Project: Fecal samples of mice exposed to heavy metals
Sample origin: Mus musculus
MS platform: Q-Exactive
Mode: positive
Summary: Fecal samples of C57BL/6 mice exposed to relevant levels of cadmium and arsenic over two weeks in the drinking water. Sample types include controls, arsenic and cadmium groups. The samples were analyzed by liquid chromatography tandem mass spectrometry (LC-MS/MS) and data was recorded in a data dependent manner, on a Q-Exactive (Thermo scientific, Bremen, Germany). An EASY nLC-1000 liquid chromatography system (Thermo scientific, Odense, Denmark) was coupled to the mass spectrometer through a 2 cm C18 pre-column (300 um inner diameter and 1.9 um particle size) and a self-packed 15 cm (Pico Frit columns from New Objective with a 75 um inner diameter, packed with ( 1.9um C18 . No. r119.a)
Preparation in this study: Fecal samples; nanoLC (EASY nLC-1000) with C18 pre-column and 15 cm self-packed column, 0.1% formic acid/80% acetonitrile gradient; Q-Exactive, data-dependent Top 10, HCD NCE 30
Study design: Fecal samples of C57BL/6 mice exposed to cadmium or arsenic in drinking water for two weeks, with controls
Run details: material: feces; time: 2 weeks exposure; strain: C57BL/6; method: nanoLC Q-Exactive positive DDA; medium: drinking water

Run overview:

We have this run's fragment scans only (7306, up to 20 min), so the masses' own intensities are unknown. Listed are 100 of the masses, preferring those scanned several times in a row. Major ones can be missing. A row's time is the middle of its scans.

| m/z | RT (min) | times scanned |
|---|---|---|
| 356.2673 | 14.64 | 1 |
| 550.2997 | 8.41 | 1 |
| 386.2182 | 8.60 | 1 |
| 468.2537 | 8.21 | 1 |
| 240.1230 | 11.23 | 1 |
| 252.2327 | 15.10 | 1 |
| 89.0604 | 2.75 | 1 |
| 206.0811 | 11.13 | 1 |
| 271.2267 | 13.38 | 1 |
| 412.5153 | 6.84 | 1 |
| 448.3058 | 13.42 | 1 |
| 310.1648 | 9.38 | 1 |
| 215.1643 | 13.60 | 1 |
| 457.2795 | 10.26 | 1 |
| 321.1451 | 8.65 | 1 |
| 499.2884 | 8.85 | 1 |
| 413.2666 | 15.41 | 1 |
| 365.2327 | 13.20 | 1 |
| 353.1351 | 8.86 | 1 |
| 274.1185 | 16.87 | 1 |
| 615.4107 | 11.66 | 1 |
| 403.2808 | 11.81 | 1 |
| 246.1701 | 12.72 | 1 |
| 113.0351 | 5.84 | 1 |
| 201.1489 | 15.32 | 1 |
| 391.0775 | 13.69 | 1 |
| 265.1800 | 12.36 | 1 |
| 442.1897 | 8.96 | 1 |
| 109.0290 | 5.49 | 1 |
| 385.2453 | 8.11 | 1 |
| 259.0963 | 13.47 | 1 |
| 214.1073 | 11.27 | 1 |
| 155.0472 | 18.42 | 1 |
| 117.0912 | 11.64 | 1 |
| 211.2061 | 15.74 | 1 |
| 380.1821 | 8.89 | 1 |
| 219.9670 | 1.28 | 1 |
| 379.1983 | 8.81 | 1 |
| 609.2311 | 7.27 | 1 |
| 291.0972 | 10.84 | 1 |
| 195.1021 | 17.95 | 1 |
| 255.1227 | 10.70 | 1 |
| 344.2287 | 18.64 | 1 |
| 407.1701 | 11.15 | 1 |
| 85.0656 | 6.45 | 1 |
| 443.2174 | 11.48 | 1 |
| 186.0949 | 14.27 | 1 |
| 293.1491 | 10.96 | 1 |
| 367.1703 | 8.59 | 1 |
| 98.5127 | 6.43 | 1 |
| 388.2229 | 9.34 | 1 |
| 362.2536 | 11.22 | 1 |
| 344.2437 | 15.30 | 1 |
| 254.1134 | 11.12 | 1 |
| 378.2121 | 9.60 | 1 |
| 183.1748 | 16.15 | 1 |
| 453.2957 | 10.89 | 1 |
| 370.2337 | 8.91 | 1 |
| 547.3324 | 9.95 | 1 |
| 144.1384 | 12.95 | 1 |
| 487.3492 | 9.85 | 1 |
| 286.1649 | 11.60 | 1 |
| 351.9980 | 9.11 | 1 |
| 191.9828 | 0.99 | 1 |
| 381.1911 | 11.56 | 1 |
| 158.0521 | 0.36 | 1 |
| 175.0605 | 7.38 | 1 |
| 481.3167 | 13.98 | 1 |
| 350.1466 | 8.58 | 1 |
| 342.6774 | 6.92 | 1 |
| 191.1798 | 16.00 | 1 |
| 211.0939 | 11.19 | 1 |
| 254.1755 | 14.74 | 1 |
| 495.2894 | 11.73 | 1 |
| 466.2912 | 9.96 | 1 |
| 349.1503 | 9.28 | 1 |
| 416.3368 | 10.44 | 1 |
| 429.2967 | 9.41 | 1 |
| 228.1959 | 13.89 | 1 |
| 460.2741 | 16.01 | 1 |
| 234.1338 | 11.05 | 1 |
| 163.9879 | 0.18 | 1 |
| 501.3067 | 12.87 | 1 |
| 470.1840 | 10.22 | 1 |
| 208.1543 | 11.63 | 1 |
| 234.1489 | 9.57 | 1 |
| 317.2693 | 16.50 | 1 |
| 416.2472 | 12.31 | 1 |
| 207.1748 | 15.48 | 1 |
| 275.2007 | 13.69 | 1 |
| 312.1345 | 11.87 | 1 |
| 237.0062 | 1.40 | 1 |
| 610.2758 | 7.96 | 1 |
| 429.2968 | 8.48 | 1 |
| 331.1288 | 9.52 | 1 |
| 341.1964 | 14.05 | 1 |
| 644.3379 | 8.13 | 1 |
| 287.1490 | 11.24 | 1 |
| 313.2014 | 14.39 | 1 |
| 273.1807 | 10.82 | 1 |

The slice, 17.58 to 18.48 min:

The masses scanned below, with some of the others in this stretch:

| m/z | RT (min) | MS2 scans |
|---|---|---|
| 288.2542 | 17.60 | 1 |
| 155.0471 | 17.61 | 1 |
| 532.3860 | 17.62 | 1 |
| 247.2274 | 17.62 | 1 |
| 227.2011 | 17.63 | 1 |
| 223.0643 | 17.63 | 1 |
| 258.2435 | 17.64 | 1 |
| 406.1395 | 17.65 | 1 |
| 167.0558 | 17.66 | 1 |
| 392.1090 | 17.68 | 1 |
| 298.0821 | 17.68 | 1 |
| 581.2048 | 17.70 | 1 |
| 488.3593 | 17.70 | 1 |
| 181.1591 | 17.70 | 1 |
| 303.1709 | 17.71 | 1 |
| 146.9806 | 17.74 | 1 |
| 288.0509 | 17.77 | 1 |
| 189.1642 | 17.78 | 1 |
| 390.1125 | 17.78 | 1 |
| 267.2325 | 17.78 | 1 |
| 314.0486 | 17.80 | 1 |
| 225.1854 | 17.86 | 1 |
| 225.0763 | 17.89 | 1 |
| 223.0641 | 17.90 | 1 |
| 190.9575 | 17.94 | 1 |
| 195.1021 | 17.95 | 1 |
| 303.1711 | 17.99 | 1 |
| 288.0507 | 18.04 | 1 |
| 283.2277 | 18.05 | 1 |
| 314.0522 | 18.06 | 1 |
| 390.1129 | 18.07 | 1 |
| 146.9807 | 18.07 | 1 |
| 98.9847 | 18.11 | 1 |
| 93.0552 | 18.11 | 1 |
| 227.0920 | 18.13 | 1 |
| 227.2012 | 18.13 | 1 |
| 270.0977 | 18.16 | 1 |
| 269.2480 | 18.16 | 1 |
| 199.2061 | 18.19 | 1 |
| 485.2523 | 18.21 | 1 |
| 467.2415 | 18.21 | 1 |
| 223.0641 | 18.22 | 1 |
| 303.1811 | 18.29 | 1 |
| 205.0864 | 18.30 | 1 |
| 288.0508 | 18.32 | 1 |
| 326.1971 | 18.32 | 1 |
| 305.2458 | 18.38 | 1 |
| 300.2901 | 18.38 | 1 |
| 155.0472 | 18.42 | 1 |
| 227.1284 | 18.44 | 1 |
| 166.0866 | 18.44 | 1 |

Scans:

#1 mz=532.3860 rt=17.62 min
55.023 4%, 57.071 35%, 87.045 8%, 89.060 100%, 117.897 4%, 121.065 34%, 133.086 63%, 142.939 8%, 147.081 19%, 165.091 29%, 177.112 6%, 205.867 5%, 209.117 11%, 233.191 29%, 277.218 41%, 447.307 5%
Tentatively CC(C)(C)CC(C)(C)c1ccc(OCCOCCOCCOCCOCCOCCOCCO)cc1 (C28H50O8, [M+NH4]+). Confidence 0.62.
Candidates for C28H50O8 [M+NH4]+, with the chance of each:
  CC(C)(C)CC(C)(C)c1ccc(OCCOCCOCCOCCOCCOCCOCCO)cc1: 62%
  not listed: 38%
Fragment ions:
  m/z 277.218 C18H29O2+
  m/z 233.191 C16H25O+
  m/z 209.117 C12H17O3+
  m/z 165.091 C10H13O2+
  m/z 147.081 C10H11O+
  m/z 121.065 C8H9O+
  m/z 87.045 C4H7O2+
  m/z 57.071 C4H9+

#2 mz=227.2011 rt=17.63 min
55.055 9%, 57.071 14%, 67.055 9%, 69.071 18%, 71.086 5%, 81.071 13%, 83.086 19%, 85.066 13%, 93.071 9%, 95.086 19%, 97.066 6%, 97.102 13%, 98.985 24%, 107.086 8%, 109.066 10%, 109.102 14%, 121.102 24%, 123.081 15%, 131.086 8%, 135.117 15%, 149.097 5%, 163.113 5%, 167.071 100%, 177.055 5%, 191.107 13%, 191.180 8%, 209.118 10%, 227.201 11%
C14H27O2+; most likely C14H26O2 as [M+H]+. No structure assigned. Confidence 0.92.
Fragment ions:
  m/z 227.201 precursor
  m/z 191.180 C14H23+ loss of 2 H2O
  m/z 123.081 C8H11O+
  m/z 121.102 C9H13+
  m/z 109.102 C8H13+
  m/z 109.066 C7H9O+
  m/z 107.086 C8H11+
  m/z 97.102 C7H13+
  m/z 97.066 C6H9O+
  m/z 95.086 C7H11+
  m/z 93.071 C7H9+
  m/z 85.066 C5H9O+
  m/z 83.086 C6H11+
  m/z 81.071 C6H9+
  m/z 71.086 C5H11+
  m/z 69.071 C5H9+
  m/z 67.055 C5H7+
  m/z 57.071 C4H9+
  m/z 55.055 C4H7+

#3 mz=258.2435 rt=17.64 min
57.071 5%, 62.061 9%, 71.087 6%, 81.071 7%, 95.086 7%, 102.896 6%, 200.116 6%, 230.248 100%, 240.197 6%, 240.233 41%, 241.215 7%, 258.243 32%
C15H32NO2+; most likely C15H31NO2 as [M+H]+. No structure assigned. Confidence 0.90.
Fragment ions:
  m/z 258.243 precursor
  m/z 240.233 C15H30NO+ loss of H2O
  m/z 230.248 C14H32NO+ loss of CO
  m/z 95.086 C7H11+
  m/z 81.071 C6H9+
  m/z 71.087 C5H11+
  m/z 62.061 C2H8NO+
  m/z 57.071 C4H9+

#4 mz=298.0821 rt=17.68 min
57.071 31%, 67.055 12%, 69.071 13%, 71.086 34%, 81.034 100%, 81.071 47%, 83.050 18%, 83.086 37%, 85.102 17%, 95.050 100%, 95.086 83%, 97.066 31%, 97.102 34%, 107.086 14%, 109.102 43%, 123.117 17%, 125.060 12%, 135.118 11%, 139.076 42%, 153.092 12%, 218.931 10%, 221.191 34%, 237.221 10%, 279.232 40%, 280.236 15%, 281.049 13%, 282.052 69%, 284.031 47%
Formula C12H15ClF3NO2 ([M+H]+), rings plus double bonds: 4. No structure assigned.
Fragment ions:
  m/z 282.052 C11H12ClF3NO2+ loss of CH4
  m/z 153.092 C9H13O2+
  m/z 139.076 C8H11O2+
  m/z 125.060 C7H9O2+
  m/z 123.117 C9H15+
  m/z 109.102 C8H13+
  m/z 107.086 C8H11+
  m/z 97.102 C7H13+
  m/z 97.066 C6H9O+
  m/z 95.086 C7H11+
  m/z 85.102 C6H13+
  m/z 83.086 C6H11+
  m/z 83.050 C5H7O+
  m/z 81.071 C6H9+
  m/z 71.086 C5H11+
  m/z 69.071 C5H9+
  m/z 67.055 C5H7+
  m/z 57.071 C4H9+

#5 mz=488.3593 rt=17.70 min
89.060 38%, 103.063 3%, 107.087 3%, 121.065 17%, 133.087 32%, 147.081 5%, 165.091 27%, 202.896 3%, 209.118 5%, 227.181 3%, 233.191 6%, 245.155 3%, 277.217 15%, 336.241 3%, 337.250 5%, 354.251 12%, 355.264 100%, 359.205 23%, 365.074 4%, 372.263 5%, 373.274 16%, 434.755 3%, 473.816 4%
Best ion formula, uncertain: C26H50NO7+. Confidence 0.87.
Fragment ions:
  m/z 373.274 C24H37O3+
  m/z 355.264 C24H35O2+
  m/z 354.251 C16H36NO7+
  m/z 233.191 C16H25O+
  m/z 209.118 C12H17O3+
  m/z 165.091 C10H13O2+
  m/z 147.081 C10H11O+
  m/z 121.065 C8H9O+

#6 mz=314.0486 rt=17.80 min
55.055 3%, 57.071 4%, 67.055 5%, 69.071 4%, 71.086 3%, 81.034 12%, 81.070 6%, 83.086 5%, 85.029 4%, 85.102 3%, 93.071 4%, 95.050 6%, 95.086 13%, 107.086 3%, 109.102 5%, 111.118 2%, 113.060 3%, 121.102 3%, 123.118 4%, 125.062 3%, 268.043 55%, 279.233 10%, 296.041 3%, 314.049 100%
Precursor loses CH2O2 to 268.043. Tentative formulas, best first: C10H13NNaO9+ 0.57. Top candidate: [M+Na]+ of C10H13NO9. If C10H13NNaO9+: assigned ions: 268.043 C9H11NNaO7+, 113.060 C6H9O2+, 95.086 C7H11+, 95.050 C6H7O+, 93.071 C7H9+, 85.029 C4H5O2+, 83.086 C6H11+, 81.070 C6H9+, 81.034 C5H5O+, 71.086 C5H11+, 69.071 C5H9+, 67.055 C5H7+, 57.071 C4H9+, 55.055 C4H7+.

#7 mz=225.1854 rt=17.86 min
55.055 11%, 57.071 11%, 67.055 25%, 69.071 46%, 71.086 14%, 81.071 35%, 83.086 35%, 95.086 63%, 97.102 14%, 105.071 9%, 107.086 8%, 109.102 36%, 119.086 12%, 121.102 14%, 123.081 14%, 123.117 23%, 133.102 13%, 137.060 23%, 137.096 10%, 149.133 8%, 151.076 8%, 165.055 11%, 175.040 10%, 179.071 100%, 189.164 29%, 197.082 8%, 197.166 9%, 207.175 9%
The ion is C14H25O2+. Confidence 1.00.
Fragment ions:
  m/z 207.175 C14H23O+ loss of H2O
  m/z 189.164 C14H21+ loss of 2 H2O
  m/z 149.133 C11H17+ loss of C3H8O2
  m/z 137.096 C9H13O+ loss of C5H12O
  m/z 123.117 C9H15+
  m/z 123.081 C8H11O+
  m/z 121.102 C9H13+
  m/z 119.086 C9H11+
  m/z 109.102 C8H13+
  m/z 107.086 C8H11+
  m/z 105.071 C8H9+
  m/z 97.102 C7H13+
  m/z 95.086 C7H11+
  m/z 83.086 C6H11+
  m/z 81.071 C6H9+
  m/z 71.086 C5H11+
  m/z 69.071 C5H9+
  m/z 67.055 C5H7+
  m/z 57.071 C4H9+
  m/z 55.055 C4H7+

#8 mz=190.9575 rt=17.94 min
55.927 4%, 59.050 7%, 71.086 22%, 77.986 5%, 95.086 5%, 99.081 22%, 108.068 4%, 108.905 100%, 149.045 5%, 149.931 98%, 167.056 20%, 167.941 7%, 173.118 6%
Unknown.

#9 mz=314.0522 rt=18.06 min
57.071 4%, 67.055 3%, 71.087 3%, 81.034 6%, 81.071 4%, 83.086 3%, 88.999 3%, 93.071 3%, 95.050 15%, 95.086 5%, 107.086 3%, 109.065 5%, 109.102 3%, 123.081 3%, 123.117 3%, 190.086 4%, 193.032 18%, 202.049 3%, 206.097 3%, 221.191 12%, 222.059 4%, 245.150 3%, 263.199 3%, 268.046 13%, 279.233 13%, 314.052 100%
Low-mass fragments fit 109.102 C8H13+, 107.086 C8H11+, 95.086 C7H11+, 95.050 C6H7O+, 93.071 C7H9+, 83.086 C6H11+, 81.071 C6H9+, 81.034 C5H5O+, 71.087 C5H11+, 67.055 C5H7+, 57.071 C4H9+.

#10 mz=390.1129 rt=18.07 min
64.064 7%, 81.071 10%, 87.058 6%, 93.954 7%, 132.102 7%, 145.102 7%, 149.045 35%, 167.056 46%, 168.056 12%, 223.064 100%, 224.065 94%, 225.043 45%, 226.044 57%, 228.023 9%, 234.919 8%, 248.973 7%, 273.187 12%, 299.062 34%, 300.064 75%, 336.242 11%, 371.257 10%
Reads as siloxane background ion. Confidence 0.95.

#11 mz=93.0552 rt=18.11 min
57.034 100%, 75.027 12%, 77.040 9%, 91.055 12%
Best ion formula, uncertain: C3H9O3+. Confidence 0.81.
Candidates for C3H8O3 [M+H]+, with the chance of each:
  Glycerol, OCC(O)CO: 42%
  propane-1,1,2-triol, CC(O)C(O)O: 10%
  not listed: 48%
Fragment ions:
  m/z 57.034 C3H5O+ loss of 2 H2O

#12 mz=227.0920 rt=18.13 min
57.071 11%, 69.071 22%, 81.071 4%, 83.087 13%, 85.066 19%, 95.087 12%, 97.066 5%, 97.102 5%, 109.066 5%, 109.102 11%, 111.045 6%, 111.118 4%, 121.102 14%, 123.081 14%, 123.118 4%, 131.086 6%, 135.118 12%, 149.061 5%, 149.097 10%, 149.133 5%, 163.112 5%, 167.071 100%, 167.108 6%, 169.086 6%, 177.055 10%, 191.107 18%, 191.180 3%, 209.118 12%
Best ion formula, uncertain: C11H15O5+. Confidence 0.82.
Fragment ions:
  m/z 177.055 C10H9O3+
  m/z 169.086 C9H13O3+ loss of C2H2O2
  m/z 167.071 C9H11O3+ loss of C2H4O2
  m/z 149.097 C10H13O+ loss of CH2O4
  m/z 149.061 C9H9O2+ loss of C2H6O3
  m/z 131.086 C10H11+ loss of CH4O5
  m/z 123.081 C8H11O+
  m/z 121.102 C9H13+
  m/z 111.045 C6H7O2+
  m/z 109.102 C8H13+
  m/z 109.066 C7H9O+
  m/z 97.102 C7H13+
  m/z 97.066 C6H9O+
  m/z 95.087 C7H11+
  m/z 85.066 C5H9O+
  m/z 83.087 C6H11+
  m/z 69.071 C5H9+
  m/z 57.071 C4H9+

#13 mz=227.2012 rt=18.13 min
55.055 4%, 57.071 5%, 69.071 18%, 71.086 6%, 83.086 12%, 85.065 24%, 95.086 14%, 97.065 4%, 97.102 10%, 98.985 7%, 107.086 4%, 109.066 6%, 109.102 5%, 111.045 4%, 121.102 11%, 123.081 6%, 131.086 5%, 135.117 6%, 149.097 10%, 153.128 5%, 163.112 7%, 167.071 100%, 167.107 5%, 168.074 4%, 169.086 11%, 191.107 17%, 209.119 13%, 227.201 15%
C14H27O2+; most likely C14H26O2 as [M+H]+. No structure assigned. Some main peaks are unassigned, so the spectrum may be mixed.

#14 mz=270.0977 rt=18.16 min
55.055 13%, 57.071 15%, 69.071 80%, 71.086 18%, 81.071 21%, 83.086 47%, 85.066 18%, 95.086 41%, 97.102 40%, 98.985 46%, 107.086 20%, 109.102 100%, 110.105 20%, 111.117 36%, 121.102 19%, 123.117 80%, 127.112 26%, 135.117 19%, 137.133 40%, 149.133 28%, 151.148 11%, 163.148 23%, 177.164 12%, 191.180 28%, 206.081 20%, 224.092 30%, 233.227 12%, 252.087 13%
C12H16NO6+; most likely C12H15NO6 as [M+H]+. No structure assigned. A better scan would help confirm this. Confidence 0.82.
Fragment ions:
  m/z 252.087 C12H14NO5+ loss of H2O
  m/z 224.092 C11H14NO4+ loss of CH2O2
  m/z 206.081 C11H12NO3+ loss of CH2O2 + H2O
  m/z 135.117 C10H15+
  m/z 123.117 C9H15+
  m/z 121.102 C9H13+
  m/z 109.102 C8H13+
  m/z 107.086 C8H11+
  m/z 97.102 C7H13+
  m/z 95.086 C7H11+
  m/z 85.066 C5H9O+
  m/z 83.086 C6H11+
  m/z 81.071 C6H9+
  m/z 71.086 C5H11+
  m/z 69.071 C5H9+
  m/z 57.071 C4H9+
  m/z 55.055 C4H7+

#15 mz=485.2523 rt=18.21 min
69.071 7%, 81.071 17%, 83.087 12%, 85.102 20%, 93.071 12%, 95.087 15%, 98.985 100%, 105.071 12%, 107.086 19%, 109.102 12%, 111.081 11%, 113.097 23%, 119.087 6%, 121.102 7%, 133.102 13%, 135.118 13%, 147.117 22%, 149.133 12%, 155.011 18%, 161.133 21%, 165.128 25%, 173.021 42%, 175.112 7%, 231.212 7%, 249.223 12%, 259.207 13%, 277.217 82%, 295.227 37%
Low-mass fragments fit 161.133 C12H17+, 149.133 C11H17+, 147.117 C11H15+, 135.118 C10H15+, 133.102 C10H13+, 121.102 C9H13+, 119.087 C9H11+, 113.097 C7H13O+, 111.081 C7H11O+, 109.102 C8H13+, 107.086 C8H11+, 105.071 C8H9+, 95.087 C7H11+, 93.071 C7H9+, 85.102 C6H13+, 83.087 C6H11+, 81.071 C6H9+, 69.071 C5H9+. Tentative formulas, best first: C21H42O10P+ 0.29.

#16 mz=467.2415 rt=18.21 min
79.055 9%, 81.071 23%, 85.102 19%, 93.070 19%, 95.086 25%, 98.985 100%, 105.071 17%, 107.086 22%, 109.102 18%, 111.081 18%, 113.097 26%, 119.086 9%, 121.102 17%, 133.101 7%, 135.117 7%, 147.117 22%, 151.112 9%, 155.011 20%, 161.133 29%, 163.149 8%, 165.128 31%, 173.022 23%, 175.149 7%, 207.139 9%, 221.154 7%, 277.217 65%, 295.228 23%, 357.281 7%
Tentative formulas, best first: C21H40O9P+ 0.64; C26H36NaO6+ 0.15. Top candidate: [M+H]+ of C21H39O9P. If C21H40O9P+: peaks explained: 295.228 C18H31O3+, 277.217 C18H29O2+, 221.154 C14H21O2+, 207.139 C13H19O2+, 175.149 C13H19+, 173.022 C3H10O6P+, 165.128 C11H17O+, 163.149 C12H19+, 161.133 C12H17+, 155.011 C3H8O5P+, 151.112 C10H15O+, 147.117 C11H15+, 135.117 C10H15+, 121.102 C9H13+, 119.086 C9H11+, 113.097 C7H13O+, 111.081 C7H11O+, 109.102 C8H13+, 107.086 C8H11+, 105.071 C8H9+, 98.985 H4O4P+, 95.086 C7H11+, 93.070 C7H9+, 85.102 C6H13+, 81.071 C6H9+, 79.055 C6H7+.

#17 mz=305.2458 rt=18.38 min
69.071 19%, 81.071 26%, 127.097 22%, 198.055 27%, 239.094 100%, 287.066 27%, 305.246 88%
The ion is C18H34NaO2+. Another ion of the same compound would help confirm this.

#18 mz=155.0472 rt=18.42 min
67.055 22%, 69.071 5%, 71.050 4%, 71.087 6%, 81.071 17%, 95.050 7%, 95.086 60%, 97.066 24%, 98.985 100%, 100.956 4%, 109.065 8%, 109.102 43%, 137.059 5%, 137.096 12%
Precursor loses C4H8 to 98.985. Low-mass fragments fit 71.087 C5H11+, 67.055 C5H7+.

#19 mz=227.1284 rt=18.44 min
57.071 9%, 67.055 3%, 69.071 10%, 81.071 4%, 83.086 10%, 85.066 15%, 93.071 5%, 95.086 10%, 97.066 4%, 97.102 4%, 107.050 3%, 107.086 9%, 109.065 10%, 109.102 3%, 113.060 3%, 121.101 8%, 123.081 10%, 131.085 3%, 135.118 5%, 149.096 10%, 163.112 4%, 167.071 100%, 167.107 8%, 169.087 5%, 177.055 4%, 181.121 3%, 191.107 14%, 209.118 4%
C12H19O4+; most likely C12H18O4 as [M+H]+. No structure assigned. Confidence 0.88.
Fragment ions:
  m/z 191.107 C12H15O2+ loss of 2 H2O
  m/z 169.087 C9H13O3+ loss of C3H6O
  m/z 167.107 C10H15O2+ loss of C2H4O2
  m/z 167.071 C9H11O3+ loss of C3H8O
  m/z 163.112 C11H15O+ loss of CH2O2 + H2O
  m/z 149.096 C10H13O+ loss of C2H6O3
  m/z 135.118 C10H15+ loss of C2H4O4
  m/z 123.081 C8H11O+
  m/z 121.101 C9H13+
  m/z 109.065 C7H9O+
  m/z 107.086 C8H11+
  m/z 97.066 C6H9O+
  m/z 95.086 C7H11+
  m/z 93.071 C7H9+
  m/z 85.066 C5H9O+
  m/z 83.086 C6H11+
  m/z 69.071 C5H9+
  m/z 57.071 C4H9+

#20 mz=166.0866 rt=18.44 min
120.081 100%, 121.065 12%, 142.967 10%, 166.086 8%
C9H12NO2+; most likely C9H11NO2 as [M+H]+. No structure assigned. Confidence 0.98.
Candidates for C9H11NO2 [M+H]+, with the chance of each:
  Phenylalanine, NC(Cc1ccccc1)C(=O)O: 29%
  not listed: 71%
Fragment ions:
  m/z 166.086 precursor
  m/z 121.065 C8H9O+ loss of CH3NO
  m/z 120.081 C8H10N+ loss of CH2O2

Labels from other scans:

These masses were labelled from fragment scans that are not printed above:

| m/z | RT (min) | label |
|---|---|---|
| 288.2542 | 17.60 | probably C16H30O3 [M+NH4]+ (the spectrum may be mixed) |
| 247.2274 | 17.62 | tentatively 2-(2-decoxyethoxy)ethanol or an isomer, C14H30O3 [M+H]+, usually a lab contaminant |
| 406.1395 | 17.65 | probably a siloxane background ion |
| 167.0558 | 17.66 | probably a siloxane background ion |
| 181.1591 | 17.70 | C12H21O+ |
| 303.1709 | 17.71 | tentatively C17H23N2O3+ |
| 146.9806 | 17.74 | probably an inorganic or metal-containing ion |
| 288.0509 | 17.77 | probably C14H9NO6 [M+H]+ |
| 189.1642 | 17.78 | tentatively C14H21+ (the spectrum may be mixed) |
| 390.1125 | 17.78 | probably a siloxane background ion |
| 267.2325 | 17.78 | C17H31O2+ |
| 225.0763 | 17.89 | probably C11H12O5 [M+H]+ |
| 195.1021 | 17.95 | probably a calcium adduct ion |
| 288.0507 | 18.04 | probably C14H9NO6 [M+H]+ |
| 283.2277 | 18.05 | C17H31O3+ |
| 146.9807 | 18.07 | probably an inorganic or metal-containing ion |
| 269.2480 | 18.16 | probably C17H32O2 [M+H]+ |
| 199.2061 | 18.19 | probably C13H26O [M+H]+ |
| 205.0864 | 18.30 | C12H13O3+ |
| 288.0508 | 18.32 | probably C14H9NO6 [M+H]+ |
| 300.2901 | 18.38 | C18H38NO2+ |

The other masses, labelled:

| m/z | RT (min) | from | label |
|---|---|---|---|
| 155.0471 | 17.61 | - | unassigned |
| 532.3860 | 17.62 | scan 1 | tentatively CC(C)(C)CC(C)(C)c1ccc(OCCOCCOCCOCCOCCOCCOCCO)cc1, C28H50O8 [M+NH4]+, usually a lab contaminant |
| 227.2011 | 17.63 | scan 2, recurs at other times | probably C14H26O2 [M+H]+ (perhaps background, or a peak's tail) |
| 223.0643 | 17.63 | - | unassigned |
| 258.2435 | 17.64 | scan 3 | probably C15H31NO2 [M+H]+ |
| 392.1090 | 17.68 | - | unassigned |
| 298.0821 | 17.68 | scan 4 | probably C12H15ClF3NO2 [M+H]+ |
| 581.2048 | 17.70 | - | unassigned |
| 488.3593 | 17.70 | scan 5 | tentatively C26H50NO7+ |
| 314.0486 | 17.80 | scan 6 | unassigned |
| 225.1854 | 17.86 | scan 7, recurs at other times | C14H25O2+ (perhaps background, or a peak's tail) |
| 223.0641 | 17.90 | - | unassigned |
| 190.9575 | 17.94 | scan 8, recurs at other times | unassigned (perhaps background, or a peak's tail) |
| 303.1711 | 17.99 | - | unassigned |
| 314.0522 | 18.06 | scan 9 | unassigned |
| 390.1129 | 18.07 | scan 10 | probably a siloxane background ion |
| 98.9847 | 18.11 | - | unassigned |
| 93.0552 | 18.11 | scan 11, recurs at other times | tentatively C3H9O3+ (perhaps background, or a peak's tail) |
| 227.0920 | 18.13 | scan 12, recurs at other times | tentatively C11H15O5+ (perhaps background, or a peak's tail) |
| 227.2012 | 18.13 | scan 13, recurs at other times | probably C14H26O2 [M+H]+ (the spectrum may be mixed) (perhaps background, or a peak's tail) |
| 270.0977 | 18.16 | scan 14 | probably C12H15NO6 [M+H]+ |
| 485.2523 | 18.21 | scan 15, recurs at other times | unassigned (perhaps background, or a peak's tail) |
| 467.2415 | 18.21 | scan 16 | unassigned |
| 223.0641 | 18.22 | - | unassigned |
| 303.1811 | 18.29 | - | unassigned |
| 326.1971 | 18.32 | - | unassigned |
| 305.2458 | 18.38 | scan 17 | probably C18H34NaO2+ |
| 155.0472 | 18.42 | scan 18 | unassigned |
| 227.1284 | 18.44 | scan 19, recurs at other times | probably C12H18O4 [M+H]+ (perhaps background, or a peak's tail) |
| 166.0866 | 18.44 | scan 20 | probably C9H11NO2 [M+H]+ |